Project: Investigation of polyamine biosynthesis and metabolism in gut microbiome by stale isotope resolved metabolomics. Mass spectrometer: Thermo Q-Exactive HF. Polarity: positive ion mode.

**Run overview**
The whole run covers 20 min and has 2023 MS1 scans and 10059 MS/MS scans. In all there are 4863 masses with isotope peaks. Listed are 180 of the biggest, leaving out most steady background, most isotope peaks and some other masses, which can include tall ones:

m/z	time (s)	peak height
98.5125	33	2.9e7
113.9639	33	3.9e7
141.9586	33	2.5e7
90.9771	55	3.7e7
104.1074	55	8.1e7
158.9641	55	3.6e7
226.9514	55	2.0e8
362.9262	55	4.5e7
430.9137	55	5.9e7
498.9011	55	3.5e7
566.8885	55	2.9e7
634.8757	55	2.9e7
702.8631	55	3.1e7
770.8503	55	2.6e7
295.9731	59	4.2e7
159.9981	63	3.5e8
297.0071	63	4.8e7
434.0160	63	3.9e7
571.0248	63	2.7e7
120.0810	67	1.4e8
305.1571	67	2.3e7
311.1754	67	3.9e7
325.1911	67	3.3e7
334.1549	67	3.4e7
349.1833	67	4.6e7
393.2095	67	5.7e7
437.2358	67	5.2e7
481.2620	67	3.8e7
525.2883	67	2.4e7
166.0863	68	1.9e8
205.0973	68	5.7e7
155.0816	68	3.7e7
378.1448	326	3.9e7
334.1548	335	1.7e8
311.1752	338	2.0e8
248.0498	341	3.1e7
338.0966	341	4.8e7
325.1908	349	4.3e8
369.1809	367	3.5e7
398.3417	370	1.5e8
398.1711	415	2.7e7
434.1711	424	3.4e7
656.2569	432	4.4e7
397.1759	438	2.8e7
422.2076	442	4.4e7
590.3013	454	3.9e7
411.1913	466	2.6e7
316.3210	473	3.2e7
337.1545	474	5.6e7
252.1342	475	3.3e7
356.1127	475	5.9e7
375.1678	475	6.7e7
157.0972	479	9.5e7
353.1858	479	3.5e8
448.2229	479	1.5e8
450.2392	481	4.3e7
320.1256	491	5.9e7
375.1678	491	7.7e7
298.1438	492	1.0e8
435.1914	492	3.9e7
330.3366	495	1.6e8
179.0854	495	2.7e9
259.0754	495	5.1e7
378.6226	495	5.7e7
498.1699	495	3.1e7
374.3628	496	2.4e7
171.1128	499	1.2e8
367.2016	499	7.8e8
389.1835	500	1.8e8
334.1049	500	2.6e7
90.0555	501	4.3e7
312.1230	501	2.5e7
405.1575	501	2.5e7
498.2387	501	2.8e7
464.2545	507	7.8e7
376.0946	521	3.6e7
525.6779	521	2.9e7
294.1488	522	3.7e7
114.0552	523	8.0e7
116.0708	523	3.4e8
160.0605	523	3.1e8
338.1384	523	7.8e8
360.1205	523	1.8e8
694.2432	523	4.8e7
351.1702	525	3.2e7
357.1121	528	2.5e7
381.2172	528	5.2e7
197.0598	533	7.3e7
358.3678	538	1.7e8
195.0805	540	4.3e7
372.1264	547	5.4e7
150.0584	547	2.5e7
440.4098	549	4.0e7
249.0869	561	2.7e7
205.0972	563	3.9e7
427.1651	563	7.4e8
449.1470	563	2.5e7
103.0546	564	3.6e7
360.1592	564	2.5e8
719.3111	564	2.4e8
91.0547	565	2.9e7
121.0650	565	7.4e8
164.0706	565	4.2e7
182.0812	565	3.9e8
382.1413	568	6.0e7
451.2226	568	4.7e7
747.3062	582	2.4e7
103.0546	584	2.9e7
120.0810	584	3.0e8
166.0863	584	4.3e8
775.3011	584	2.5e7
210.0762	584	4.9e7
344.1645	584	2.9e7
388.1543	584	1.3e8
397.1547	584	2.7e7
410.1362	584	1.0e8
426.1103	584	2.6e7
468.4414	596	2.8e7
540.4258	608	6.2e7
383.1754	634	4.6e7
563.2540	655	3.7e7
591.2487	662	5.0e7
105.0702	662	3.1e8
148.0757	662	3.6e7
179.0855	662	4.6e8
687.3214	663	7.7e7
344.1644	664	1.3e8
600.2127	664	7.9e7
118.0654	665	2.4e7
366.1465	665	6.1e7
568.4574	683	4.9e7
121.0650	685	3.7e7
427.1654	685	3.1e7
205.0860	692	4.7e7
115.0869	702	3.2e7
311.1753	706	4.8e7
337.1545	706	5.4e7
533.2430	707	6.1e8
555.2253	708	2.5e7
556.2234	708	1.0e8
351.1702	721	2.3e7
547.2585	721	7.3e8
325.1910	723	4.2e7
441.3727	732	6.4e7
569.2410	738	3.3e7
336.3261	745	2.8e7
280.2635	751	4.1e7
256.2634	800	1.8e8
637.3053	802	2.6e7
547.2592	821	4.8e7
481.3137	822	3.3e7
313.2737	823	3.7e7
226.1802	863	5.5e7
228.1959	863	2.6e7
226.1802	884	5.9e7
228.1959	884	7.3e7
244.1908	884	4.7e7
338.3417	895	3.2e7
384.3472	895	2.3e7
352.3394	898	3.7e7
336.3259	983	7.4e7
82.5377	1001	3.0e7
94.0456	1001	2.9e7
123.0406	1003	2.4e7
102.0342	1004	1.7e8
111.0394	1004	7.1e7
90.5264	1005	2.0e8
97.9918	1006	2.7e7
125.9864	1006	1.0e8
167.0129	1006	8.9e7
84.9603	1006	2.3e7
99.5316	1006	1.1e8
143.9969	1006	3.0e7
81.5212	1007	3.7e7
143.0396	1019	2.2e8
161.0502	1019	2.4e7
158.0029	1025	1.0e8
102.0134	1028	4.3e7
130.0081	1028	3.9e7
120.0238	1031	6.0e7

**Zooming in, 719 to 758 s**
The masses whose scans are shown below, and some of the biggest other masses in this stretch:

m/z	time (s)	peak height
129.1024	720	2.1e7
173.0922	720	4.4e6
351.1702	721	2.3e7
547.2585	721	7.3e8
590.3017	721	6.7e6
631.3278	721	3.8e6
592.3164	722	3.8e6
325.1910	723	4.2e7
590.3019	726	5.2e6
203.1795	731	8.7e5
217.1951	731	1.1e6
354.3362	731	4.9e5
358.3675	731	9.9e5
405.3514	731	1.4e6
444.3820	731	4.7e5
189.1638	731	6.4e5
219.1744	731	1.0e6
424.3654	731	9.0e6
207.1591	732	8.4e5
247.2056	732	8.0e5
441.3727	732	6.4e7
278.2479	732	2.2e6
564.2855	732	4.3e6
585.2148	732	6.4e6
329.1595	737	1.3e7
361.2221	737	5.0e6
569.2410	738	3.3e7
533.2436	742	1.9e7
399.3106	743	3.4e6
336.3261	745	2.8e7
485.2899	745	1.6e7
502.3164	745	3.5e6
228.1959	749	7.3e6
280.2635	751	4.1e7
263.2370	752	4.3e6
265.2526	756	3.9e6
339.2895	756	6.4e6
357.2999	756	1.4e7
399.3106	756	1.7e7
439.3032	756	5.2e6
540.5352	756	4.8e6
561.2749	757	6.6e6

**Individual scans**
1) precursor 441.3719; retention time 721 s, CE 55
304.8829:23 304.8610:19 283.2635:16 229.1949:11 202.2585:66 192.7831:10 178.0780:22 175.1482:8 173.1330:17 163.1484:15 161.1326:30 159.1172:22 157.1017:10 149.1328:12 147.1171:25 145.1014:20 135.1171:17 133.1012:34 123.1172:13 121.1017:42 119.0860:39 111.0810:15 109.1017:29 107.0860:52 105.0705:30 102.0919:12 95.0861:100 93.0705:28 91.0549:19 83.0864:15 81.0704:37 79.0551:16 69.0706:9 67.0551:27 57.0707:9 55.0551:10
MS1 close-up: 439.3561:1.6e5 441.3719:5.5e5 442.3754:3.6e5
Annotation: C30H49O2+; most likely C30H48O2 as [M+H]+. No structure assigned. Likely class: Prenol lipids.
Assigned peaks: 283.2635 C18H35O2+; 175.1482 C13H19+; 173.1330 C13H17+; 163.1484 C12H19+; 161.1326 C12H17+; 159.1172 C12H15+; 157.1017 C12H13+; 149.1328 C11H17+; 147.1171 C11H15+; 145.1014 C11H13+; 135.1171 C10H15+; 133.1012 C10H13+; 123.1172 C9H15+; 121.1017 C9H13+; 119.0860 C9H11+; 111.0810 C7H11O+; 109.1017 C8H13+; 107.0860 C8H11+; 105.0705 C8H9+; 95.0861 C7H11+; 93.0705 C7H9+; 91.0549 C7H7+; 83.0864 C6H11+; 81.0704 C6H9+; 79.0551 C6H7+; 69.0706 C5H9+; 67.0551 C5H7+; 57.0707 C4H9+; 55.0551 C4H7+
Chance of each structure for C30H48O2 [M+H]+: 8% allobetulone, CC1(C)CCC23CCC4(C)C(CCC5C6(C)CCC(=O)C(C)(C)C6CCC54C)C2C1OC3; 6% Canophyllal, CC1C(=O)CCC2C1(C)CCC1C2(C)CCC2(C)C3CC(C)(C)CCC3(C=O)CCC12C; 86% other

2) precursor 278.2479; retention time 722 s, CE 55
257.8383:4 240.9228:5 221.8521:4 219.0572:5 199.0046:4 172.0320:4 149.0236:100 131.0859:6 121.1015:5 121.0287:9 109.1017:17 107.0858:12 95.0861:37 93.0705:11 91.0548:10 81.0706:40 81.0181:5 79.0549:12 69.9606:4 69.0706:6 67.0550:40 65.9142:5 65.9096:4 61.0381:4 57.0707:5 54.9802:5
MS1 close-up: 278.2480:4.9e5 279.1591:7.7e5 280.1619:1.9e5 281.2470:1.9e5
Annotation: Best ion formula, uncertain: C18H32NO+.
Assigned peaks: 131.0859 C10H11+; 121.1015 C9H13+; 109.1017 C8H13+; 107.0858 C8H11+; 95.0861 C7H11+; 93.0705 C7H9+; 91.0548 C7H7+; 81.0706 C6H9+; 79.0549 C6H7+; 69.0706 C5H9+; 67.0550 C5H7+; 57.0707 C4H9+

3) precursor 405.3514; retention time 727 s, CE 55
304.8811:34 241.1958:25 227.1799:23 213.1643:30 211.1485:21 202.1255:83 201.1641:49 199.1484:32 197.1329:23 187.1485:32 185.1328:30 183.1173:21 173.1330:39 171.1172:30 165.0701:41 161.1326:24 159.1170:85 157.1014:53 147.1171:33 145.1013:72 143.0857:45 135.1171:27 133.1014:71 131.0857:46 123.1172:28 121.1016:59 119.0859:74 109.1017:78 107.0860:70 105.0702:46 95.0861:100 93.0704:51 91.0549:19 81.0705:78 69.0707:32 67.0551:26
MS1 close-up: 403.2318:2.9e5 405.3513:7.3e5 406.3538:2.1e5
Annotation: Best ion formula, uncertain: C30H45+.
Assigned peaks: 241.1958 C18H25+; 227.1799 C17H23+; 213.1643 C16H21+; 211.1485 C16H19+; 201.1641 C15H21+; 199.1484 C15H19+; 197.1329 C15H17+; 187.1485 C14H19+; 185.1328 C14H17+; 183.1173 C14H15+; 173.1330 C13H17+; 171.1172 C13H15+; 165.0701 C13H9+; 161.1326 C12H17+; 159.1170 C12H15+; 157.1014 C12H13+; 147.1171 C11H15+; 145.1013 C11H13+; 143.0857 C11H11+; 135.1171 C10H15+; 133.1014 C10H13+; 131.0857 C10H11+; 123.1172 C9H15+; 121.1016 C9H13+; 119.0859 C9H11+; 109.1017 C8H13+; 107.0860 C8H11+; 105.0702 C8H9+; 95.0861 C7H11+; 93.0704 C7H9+; 91.0549 C7H7+; 81.0705 C6H9+; 69.0707 C5H9+; 67.0551 C5H7+

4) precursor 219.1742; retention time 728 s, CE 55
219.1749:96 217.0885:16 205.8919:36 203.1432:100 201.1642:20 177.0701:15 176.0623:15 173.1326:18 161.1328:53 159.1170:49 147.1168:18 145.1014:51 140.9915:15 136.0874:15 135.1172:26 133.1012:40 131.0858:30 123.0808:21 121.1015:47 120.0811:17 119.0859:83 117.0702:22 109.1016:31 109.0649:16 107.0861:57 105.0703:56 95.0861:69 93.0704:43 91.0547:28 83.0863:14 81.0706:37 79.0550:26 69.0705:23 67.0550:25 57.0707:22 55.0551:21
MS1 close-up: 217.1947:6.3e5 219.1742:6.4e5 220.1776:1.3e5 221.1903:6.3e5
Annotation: Formula only (level 4): ion C15H23O+; adduct uncertain.
Assigned peaks: 219.1749 C15H23O+ precursor; 203.1432 C14H19O+ loss of CH4; 201.1642 C15H21+ loss of H2O; 173.1326 C13H17+ loss of C2H6O; 161.1328 C12H17+ loss of C3H6O; 159.1170 C12H15+ loss of C3H8O; 147.1168 C11H15+ loss of C4H8O; 145.1014 C11H13+ loss of C4H10O; 135.1172 C10H15+ loss of C5H8O; 133.1012 C10H13+ loss of C5H10O; 131.0858 C10H11+ loss of C5H12O; 123.0808 C8H11O+ loss of C7H12; 121.1015 C9H13+ loss of C6H10O; 119.0859 C9H11+; 117.0702 C9H9+; 109.1016 C8H13+; 109.0649 C7H9O+; 107.0861 C8H11+; 105.0703 C8H9+; 95.0861 C7H11+; 93.0704 C7H9+; 91.0547 C7H7+; 83.0863 C6H11+; 81.0706 C6H9+; 79.0550 C6H7+; 69.0705 C5H9+; 67.0550 C5H7+; 57.0707 C4H9+; 55.0551 C4H7+

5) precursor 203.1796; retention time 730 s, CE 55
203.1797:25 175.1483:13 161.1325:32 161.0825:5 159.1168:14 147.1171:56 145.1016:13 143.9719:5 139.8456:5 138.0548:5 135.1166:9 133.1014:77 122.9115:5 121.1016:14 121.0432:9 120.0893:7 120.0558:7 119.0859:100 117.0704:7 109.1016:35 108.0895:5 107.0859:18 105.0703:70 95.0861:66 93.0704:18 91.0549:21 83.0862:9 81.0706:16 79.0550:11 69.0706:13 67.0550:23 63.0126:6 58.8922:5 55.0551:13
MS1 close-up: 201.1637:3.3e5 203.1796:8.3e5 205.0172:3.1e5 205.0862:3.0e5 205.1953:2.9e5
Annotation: Ion formula C15H23+; adduct and structure open.
Assigned peaks: 203.1797 C15H23+ precursor; 175.1483 C13H19+ loss of C2H4; 161.1325 C12H17+ loss of C3H6; 159.1168 C12H15+ loss of C3H8; 147.1171 C11H15+ loss of C4H8; 145.1016 C11H13+ loss of C4H10; 135.1166 C10H15+ loss of C5H8; 133.1014 C10H13+ loss of C5H10; 121.1016 C9H13+ loss of C6H10; 119.0859 C9H11+ loss of C6H12; 117.0704 C9H9+ loss of C6H14; 109.1016 C8H13+ loss of C7H10; 107.0859 C8H11+ loss of C7H12; 105.0703 C8H9+ loss of C7H14; 95.0861 C7H11+; 93.0704 C7H9+; 91.0549 C7H7+; 83.0862 C6H11+; 81.0706 C6H9+; 79.0550 C6H7+; 69.0706 C5H9+; 67.0550 C5H7+; 55.0551 C4H7+

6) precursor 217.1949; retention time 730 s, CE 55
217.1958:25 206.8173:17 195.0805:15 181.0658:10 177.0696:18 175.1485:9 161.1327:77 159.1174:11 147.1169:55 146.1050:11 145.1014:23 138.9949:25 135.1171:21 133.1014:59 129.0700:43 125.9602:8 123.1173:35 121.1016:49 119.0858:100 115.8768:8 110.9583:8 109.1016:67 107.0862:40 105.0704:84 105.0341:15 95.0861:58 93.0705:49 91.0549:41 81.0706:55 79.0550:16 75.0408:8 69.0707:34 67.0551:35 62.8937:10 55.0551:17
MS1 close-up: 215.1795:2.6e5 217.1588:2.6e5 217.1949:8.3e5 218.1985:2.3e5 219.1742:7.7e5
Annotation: Ion formula C16H25+; adduct and structure open.
Assigned peaks: 217.1958 C16H25+ precursor; 175.1485 C13H19+ loss of C3H6; 161.1327 C12H17+ loss of C4H8; 159.1174 C12H15+ loss of C4H10; 147.1169 C11H15+ loss of C5H10; 145.1014 C11H13+ loss of C5H12; 135.1171 C10H15+ loss of C6H10; 133.1014 C10H13+ loss of C6H12; 123.1173 C9H15+ loss of C7H10; 121.1016 C9H13+ loss of C7H12; 119.0858 C9H11+ loss of C7H14; 109.1016 C8H13+; 107.0862 C8H11+; 105.0704 C8H9+; 95.0861 C7H11+; 93.0705 C7H9+; 91.0549 C7H7+; 81.0706 C6H9+; 79.0550 C6H7+; 69.0707 C5H9+; 67.0551 C5H7+; 55.0551 C4H7+

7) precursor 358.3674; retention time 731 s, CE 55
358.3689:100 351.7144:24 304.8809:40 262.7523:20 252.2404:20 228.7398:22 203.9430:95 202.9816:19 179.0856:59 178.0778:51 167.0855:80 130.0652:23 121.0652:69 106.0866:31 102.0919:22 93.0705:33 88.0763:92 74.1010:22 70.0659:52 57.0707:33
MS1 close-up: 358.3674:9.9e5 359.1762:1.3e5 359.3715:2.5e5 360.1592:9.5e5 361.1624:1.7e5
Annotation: Low-mass fragments fit 130.0652 C9H8N+, 121.0652 C8H9O+, 106.0866 C4H12NO2+, 102.0919 C5H12NO+, 93.0705 C7H9+, 88.0763 C4H10NO+.

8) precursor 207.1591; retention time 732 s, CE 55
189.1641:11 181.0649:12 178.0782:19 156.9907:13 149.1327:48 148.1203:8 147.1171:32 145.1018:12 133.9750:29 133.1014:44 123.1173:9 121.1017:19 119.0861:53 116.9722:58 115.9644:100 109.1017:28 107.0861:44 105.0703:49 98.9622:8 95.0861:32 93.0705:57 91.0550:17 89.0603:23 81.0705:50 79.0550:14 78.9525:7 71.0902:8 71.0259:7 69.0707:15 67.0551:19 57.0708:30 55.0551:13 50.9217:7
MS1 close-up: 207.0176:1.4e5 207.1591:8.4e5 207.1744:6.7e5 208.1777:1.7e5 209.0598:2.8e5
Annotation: C10H23O4+; most likely C10H22O4 as [M+H]+. No structure assigned. The call may need more than this one scan.
Assigned peaks: 123.1173 C9H15+; 121.1017 C9H13+; 119.0861 C9H11+; 109.1017 C8H13+; 107.0861 C8H11+; 105.0703 C8H9+; 95.0861 C7H11+; 93.0705 C7H9+; 91.0550 C7H7+; 89.0603 C4H9O2+; 81.0705 C6H9+; 79.0550 C6H7+; 69.0707 C5H9+; 67.0551 C5H7+; 57.0708 C4H9+; 55.0551 C4H7+
Chance of each structure for C10H22O4 [M+H]+: 38% Triethylene glycol monobutyl ether, CCCCOCCOCCOCCO; 62% other

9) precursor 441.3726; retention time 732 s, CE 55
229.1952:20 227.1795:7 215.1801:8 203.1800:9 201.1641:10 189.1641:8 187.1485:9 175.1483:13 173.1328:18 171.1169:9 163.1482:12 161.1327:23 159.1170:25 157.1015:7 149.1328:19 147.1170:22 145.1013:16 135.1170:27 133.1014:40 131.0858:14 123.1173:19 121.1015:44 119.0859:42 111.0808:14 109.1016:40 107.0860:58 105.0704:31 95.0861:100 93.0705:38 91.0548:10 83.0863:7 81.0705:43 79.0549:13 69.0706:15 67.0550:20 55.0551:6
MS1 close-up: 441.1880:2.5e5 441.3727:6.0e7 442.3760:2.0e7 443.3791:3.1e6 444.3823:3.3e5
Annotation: Ion formula C30H49O2+; adduct and structure open.
Assigned peaks: 229.1952 C17H25+; 227.1795 C17H23+; 215.1801 C16H23+; 203.1800 C15H23+; 201.1641 C15H21+; 189.1641 C14H21+; 187.1485 C14H19+; 175.1483 C13H19+; 173.1328 C13H17+; 171.1169 C13H15+; 163.1482 C12H19+; 161.1327 C12H17+; 159.1170 C12H15+; 157.1015 C12H13+; 149.1328 C11H17+; 147.1170 C11H15+; 145.1013 C11H13+; 135.1170 C10H15+; 133.1014 C10H13+; 131.0858 C10H11+; 123.1173 C9H15+; 121.1015 C9H13+; 119.0859 C9H11+; 111.0808 C7H11O+; 109.1016 C8H13+; 107.0860 C8H11+; 105.0704 C8H9+; 95.0861 C7H11+; 93.0705 C7H9+; 91.0548 C7H7+; 83.0863 C6H11+; 81.0705 C6H9+; 79.0549 C6H7+; 69.0706 C5H9+; 67.0550 C5H7+; 55.0551 C4H7+
Chance of each structure for C30H48O2 [M+H]+: 8% allobetulone, CC1(C)CCC23CCC4(C)C(CCC5C6(C)CCC(=O)C(C)(C)C6CCC54C)C2C1OC3; 4% Betulinaldehyde, C=C(C)C1CCC2(C=O)CCC3(C)C(CCC4C5(C)CCC(O)C(C)(C)C5CCC43C)C12; 4% CC1(C)CCC23CCC4(C)C(CCC5C6(C)C(=O)CCC(C)(C)C6CCC54C)C2C1OC3; 3% C=C(C=O)C1CCC2(C)CCC3(C)C(CCC4C5(C)CCC(O)C(C)(C)C5CCC43C)C12; 81% other

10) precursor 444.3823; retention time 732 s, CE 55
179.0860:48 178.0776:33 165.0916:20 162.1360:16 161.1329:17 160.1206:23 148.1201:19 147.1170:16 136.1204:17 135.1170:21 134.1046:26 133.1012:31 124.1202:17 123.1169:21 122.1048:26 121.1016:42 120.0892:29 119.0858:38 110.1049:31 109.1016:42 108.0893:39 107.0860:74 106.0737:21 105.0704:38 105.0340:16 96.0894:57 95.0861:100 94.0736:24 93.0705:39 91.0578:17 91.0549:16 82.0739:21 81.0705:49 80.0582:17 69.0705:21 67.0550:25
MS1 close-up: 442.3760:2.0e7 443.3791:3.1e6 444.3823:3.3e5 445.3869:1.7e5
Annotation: Low-mass fragments fit 165.0916 C10H13O2+, 161.1329 C12H17+, 147.1170 C11H15+, 135.1170 C10H15+, 133.1012 C10H13+, 123.1169 C9H15+, 121.1016 C9H13+, 119.0858 C9H11+, 109.1016 C8H13+, 107.0860 C8H11+, 105.0704 C8H9+, 95.0861 C7H11+, 93.0705 C7H9+, 91.0549 C7H7+, 81.0705 C6H9+, 69.0705 C5H9+.

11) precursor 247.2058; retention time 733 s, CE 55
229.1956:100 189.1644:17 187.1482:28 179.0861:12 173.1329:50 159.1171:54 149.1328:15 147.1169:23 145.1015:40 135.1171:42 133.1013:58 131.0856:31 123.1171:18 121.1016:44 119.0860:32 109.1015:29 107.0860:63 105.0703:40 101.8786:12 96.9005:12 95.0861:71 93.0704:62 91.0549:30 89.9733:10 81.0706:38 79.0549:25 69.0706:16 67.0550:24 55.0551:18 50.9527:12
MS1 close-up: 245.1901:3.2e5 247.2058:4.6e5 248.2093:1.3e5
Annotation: A weak lead: FA 17:3, C17H28O2, [M+H-H2O]+.
Assigned peaks: 229.1956 C17H25+ loss of H2O; 189.1644 C14H21+ loss of C3H6O; 187.1482 C14H19+ loss of C3H8O; 173.1329 C13H17+ loss of C4H10O; 159.1171 C12H15+ loss of C5H12O; 149.1328 C11H17+ loss of C6H10O; 147.1169 C11H15+; 145.1015 C11H13+; 135.1171 C10H15+; 133.1013 C10H13+; 131.0856 C10H11+; 123.1171 C9H15+; 121.1016 C9H13+; 119.0860 C9H11+; 109.1015 C8H13+; 107.0860 C8H11+; 105.0703 C8H9+; 95.0861 C7H11+; 93.0704 C7H9+; 91.0549 C7H7+; 81.0706 C6H9+; 79.0549 C6H7+; 69.0706 C5H9+; 67.0550 C5H7+; 55.0551 C4H7+

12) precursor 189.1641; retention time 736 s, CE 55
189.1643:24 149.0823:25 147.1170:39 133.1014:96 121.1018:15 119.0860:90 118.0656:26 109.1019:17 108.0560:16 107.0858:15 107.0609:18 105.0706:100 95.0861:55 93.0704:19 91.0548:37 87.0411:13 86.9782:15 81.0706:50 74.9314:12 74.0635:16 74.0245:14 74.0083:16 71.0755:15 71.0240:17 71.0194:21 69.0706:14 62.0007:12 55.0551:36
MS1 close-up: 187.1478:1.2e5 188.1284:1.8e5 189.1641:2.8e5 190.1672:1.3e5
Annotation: Comes out with scan 11, whose fragments include this mass, so it may be a piece formed before the scan. From this scan alone: The ion at 95.0861 would be the monomer if this is a proton-bound dimer. Losses from the precursor: C3H6 to 147.1170, C4H8 to 133.1014, C5H8 to 121.1018. Low-mass fragments fit 147.1170 C11H15+, 133.1014 C10H13+, 121.1018 C9H13+, 119.0860 C9H11+, 109.1019 C8H13+, 107.0858 C8H11+, 105.0706 C8H9+, 95.0861 C7H11+, 93.0704 C7H9+, 91.0548 C7H7+, 81.0706 C6H9+.

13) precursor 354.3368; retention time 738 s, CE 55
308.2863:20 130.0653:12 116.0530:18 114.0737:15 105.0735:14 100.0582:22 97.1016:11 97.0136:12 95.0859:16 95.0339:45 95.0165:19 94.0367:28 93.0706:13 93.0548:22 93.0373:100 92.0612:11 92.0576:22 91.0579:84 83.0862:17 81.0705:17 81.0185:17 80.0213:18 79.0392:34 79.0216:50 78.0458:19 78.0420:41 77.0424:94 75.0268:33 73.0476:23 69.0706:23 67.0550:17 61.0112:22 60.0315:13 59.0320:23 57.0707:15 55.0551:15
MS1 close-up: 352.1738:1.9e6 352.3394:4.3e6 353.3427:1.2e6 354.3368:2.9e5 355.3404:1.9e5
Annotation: Low-mass fragments fit 130.0653 C9H8N+, 97.1016 C7H13+, 95.0859 C7H11+, 93.0706 C7H9+, 93.0548 C3H9O3+, 83.0862 C6H11+, 81.0705 C6H9+, 79.0392 C2H7O3+.

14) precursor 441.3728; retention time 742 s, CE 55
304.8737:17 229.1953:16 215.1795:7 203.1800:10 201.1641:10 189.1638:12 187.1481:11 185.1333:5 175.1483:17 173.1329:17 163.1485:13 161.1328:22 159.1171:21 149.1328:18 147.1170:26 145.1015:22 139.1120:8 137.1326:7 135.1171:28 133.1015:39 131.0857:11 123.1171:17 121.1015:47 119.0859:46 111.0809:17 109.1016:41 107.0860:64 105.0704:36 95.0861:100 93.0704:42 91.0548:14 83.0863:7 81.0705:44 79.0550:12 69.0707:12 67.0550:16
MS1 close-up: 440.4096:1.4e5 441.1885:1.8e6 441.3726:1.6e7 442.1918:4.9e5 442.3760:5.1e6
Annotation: Ion formula C30H49O2+; adduct and structure open. Likely class: Prenol lipids.
Assigned peaks: 229.1953 C17H25+; 215.1795 C16H23+; 203.1800 C15H23+; 201.1641 C15H21+; 189.1638 C14H21+; 187.1481 C14H19+; 185.1333 C14H17+; 175.1483 C13H19+; 173.1329 C13H17+; 163.1485 C12H19+; 161.1328 C12H17+; 159.1171 C12H15+; 149.1328 C11H17+; 147.1170 C11H15+; 145.1015 C11H13+; 139.1120 C9H15O+; 137.1326 C10H17+; 135.1171 C10H15+; 133.1015 C10H13+; 131.0857 C10H11+; 123.1171 C9H15+; 121.1015 C9H13+; 119.0859 C9H11+; 111.0809 C7H11O+; 109.1016 C8H13+; 107.0860 C8H11+; 105.0704 C8H9+; 95.0861 C7H11+; 93.0704 C7H9+; 91.0548 C7H7+; 83.0863 C6H11+; 81.0705 C6H9+; 79.0550 C6H7+; 69.0707 C5H9+; 67.0550 C5H7+
Chance of each structure for C30H48O2 [M+H]+: 8% allobetulone, CC1(C)CCC23CCC4(C)C(CCC5C6(C)CCC(=O)C(C)(C)C6CCC54C)C2C1OC3; 4% Betulinaldehyde, C=C(C)C1CCC2(C=O)CCC3(C)C(CCC4C5(C)CCC(O)C(C)(C)C5CCC43C)C12; 4% CC1(C)CCC23CCC4(C)C(CCC5C6(C)C(=O)CCC(C)(C)C6CCC54C)C2C1OC3; 3% C=C(C=O)C1CCC2(C)CCC3(C)C(CCC4C5(C)CCC(O)C(C)(C)C5CCC43C)C12; 81% other

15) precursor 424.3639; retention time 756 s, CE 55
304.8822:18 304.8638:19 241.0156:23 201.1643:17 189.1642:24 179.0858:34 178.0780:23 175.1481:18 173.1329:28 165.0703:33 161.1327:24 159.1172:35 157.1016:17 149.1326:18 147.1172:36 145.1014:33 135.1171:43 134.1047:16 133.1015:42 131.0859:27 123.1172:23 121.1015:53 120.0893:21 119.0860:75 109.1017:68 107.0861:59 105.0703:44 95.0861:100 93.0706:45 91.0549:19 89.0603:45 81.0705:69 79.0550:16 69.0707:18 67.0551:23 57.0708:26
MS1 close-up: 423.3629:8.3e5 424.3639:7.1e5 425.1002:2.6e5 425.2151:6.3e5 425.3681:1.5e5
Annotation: Low-mass fragments fit 173.1329 C13H17+, 161.1327 C12H17+, 159.1172 C12H15+, 157.1016 C12H13+, 149.1326 C11H17+, 147.1172 C11H15+, 145.1014 C11H13+, 135.1171 C10H15+, 133.1015 C10H13+, 131.0859 C10H11+, 123.1172 C9H15+, 121.1015 C9H13+, 119.0860 C9H11+, 109.1017 C8H13+, 107.0861 C8H11+, 105.0703 C8H9+, 95.0861 C7H11+, 93.0706 C7H9+, 91.0549 C7H7+, 89.0603 C4H9O2+, 81.0705 C6H9+, 79.0550 C6H7+.

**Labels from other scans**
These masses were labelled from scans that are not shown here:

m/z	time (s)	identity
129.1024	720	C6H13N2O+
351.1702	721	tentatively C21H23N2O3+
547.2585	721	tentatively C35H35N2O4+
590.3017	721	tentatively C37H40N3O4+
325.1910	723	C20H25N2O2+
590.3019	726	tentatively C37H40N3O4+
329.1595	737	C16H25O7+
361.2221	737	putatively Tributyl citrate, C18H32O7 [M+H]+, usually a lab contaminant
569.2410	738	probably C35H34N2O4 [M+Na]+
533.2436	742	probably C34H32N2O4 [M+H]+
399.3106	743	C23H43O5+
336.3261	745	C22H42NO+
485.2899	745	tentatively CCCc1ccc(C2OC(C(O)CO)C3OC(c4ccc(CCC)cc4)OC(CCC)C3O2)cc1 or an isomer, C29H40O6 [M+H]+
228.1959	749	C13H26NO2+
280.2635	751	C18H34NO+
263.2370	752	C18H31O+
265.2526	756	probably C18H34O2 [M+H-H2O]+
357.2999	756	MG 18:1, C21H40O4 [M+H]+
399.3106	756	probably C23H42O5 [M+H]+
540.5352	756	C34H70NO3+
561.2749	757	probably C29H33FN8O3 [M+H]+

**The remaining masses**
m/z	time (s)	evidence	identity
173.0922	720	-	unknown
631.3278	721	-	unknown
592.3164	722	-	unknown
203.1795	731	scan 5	C15H23+
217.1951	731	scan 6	C16H25+
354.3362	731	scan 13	unknown
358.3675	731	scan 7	unknown
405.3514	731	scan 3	tentatively C30H45+
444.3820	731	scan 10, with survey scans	probably an isotope peak of 441.3727
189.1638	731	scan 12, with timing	probably an in-source fragment of the molecule that gives 247.2056 (tentatively FA 17:3)
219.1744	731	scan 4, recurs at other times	C15H23O+ (perhaps background, or a peak's tail)
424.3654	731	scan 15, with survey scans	probably an isotope peak of 423.3620
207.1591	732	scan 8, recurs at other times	probably C10H22O4 [M+H]+ (perhaps background, or a peak's tail)
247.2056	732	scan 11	tentatively FA 17:3, C17H28O2 [M+H-H2O]+
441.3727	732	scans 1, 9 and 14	probably C30H48O2 [M+H]+
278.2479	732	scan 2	tentatively C18H32NO+
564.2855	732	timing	probably [M+NH4]+ of the molecule that gives 569.2410 (C35H34N2O4)
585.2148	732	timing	probably [M+K]+ of the molecule that gives 569.2410 (C35H34N2O4)
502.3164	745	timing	probably [M+NH4]+ of the molecule that gives 485.2899 (C29H40O6)
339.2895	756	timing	probably [M+H-H2O]+ of the molecule that gives 357.2999 (MG 18:1)
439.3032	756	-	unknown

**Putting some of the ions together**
- At 732 s, 2 masses probably come from one molecule, tentatively FA 17:3 (C17H28O2): 247.2056 [M+H-H2O]+ and 189.1638 fragment.
- At 738 s, 3 masses probably come from one molecule, C35H34N2O4: 569.2410 [M+Na]+, 564.2855 [M+NH4]+ and 585.2148 [M+K]+.
- At 745 s, 2 masses probably come from one molecule, tentatively CCCc1ccc(C2OC(C(O)CO)C3OC(c4ccc(CCC)cc4)OC(CCC)C3O2)cc1 or an isomer (C29H40O6): 485.2899 [M+H]+ and 502.3164 [M+NH4]+.
- At 756 s, 2 masses probably come from one molecule, MG 18:1 (C21H40O4): 357.2999 [M+H]+ and 339.2895 [M+H-H2O]+.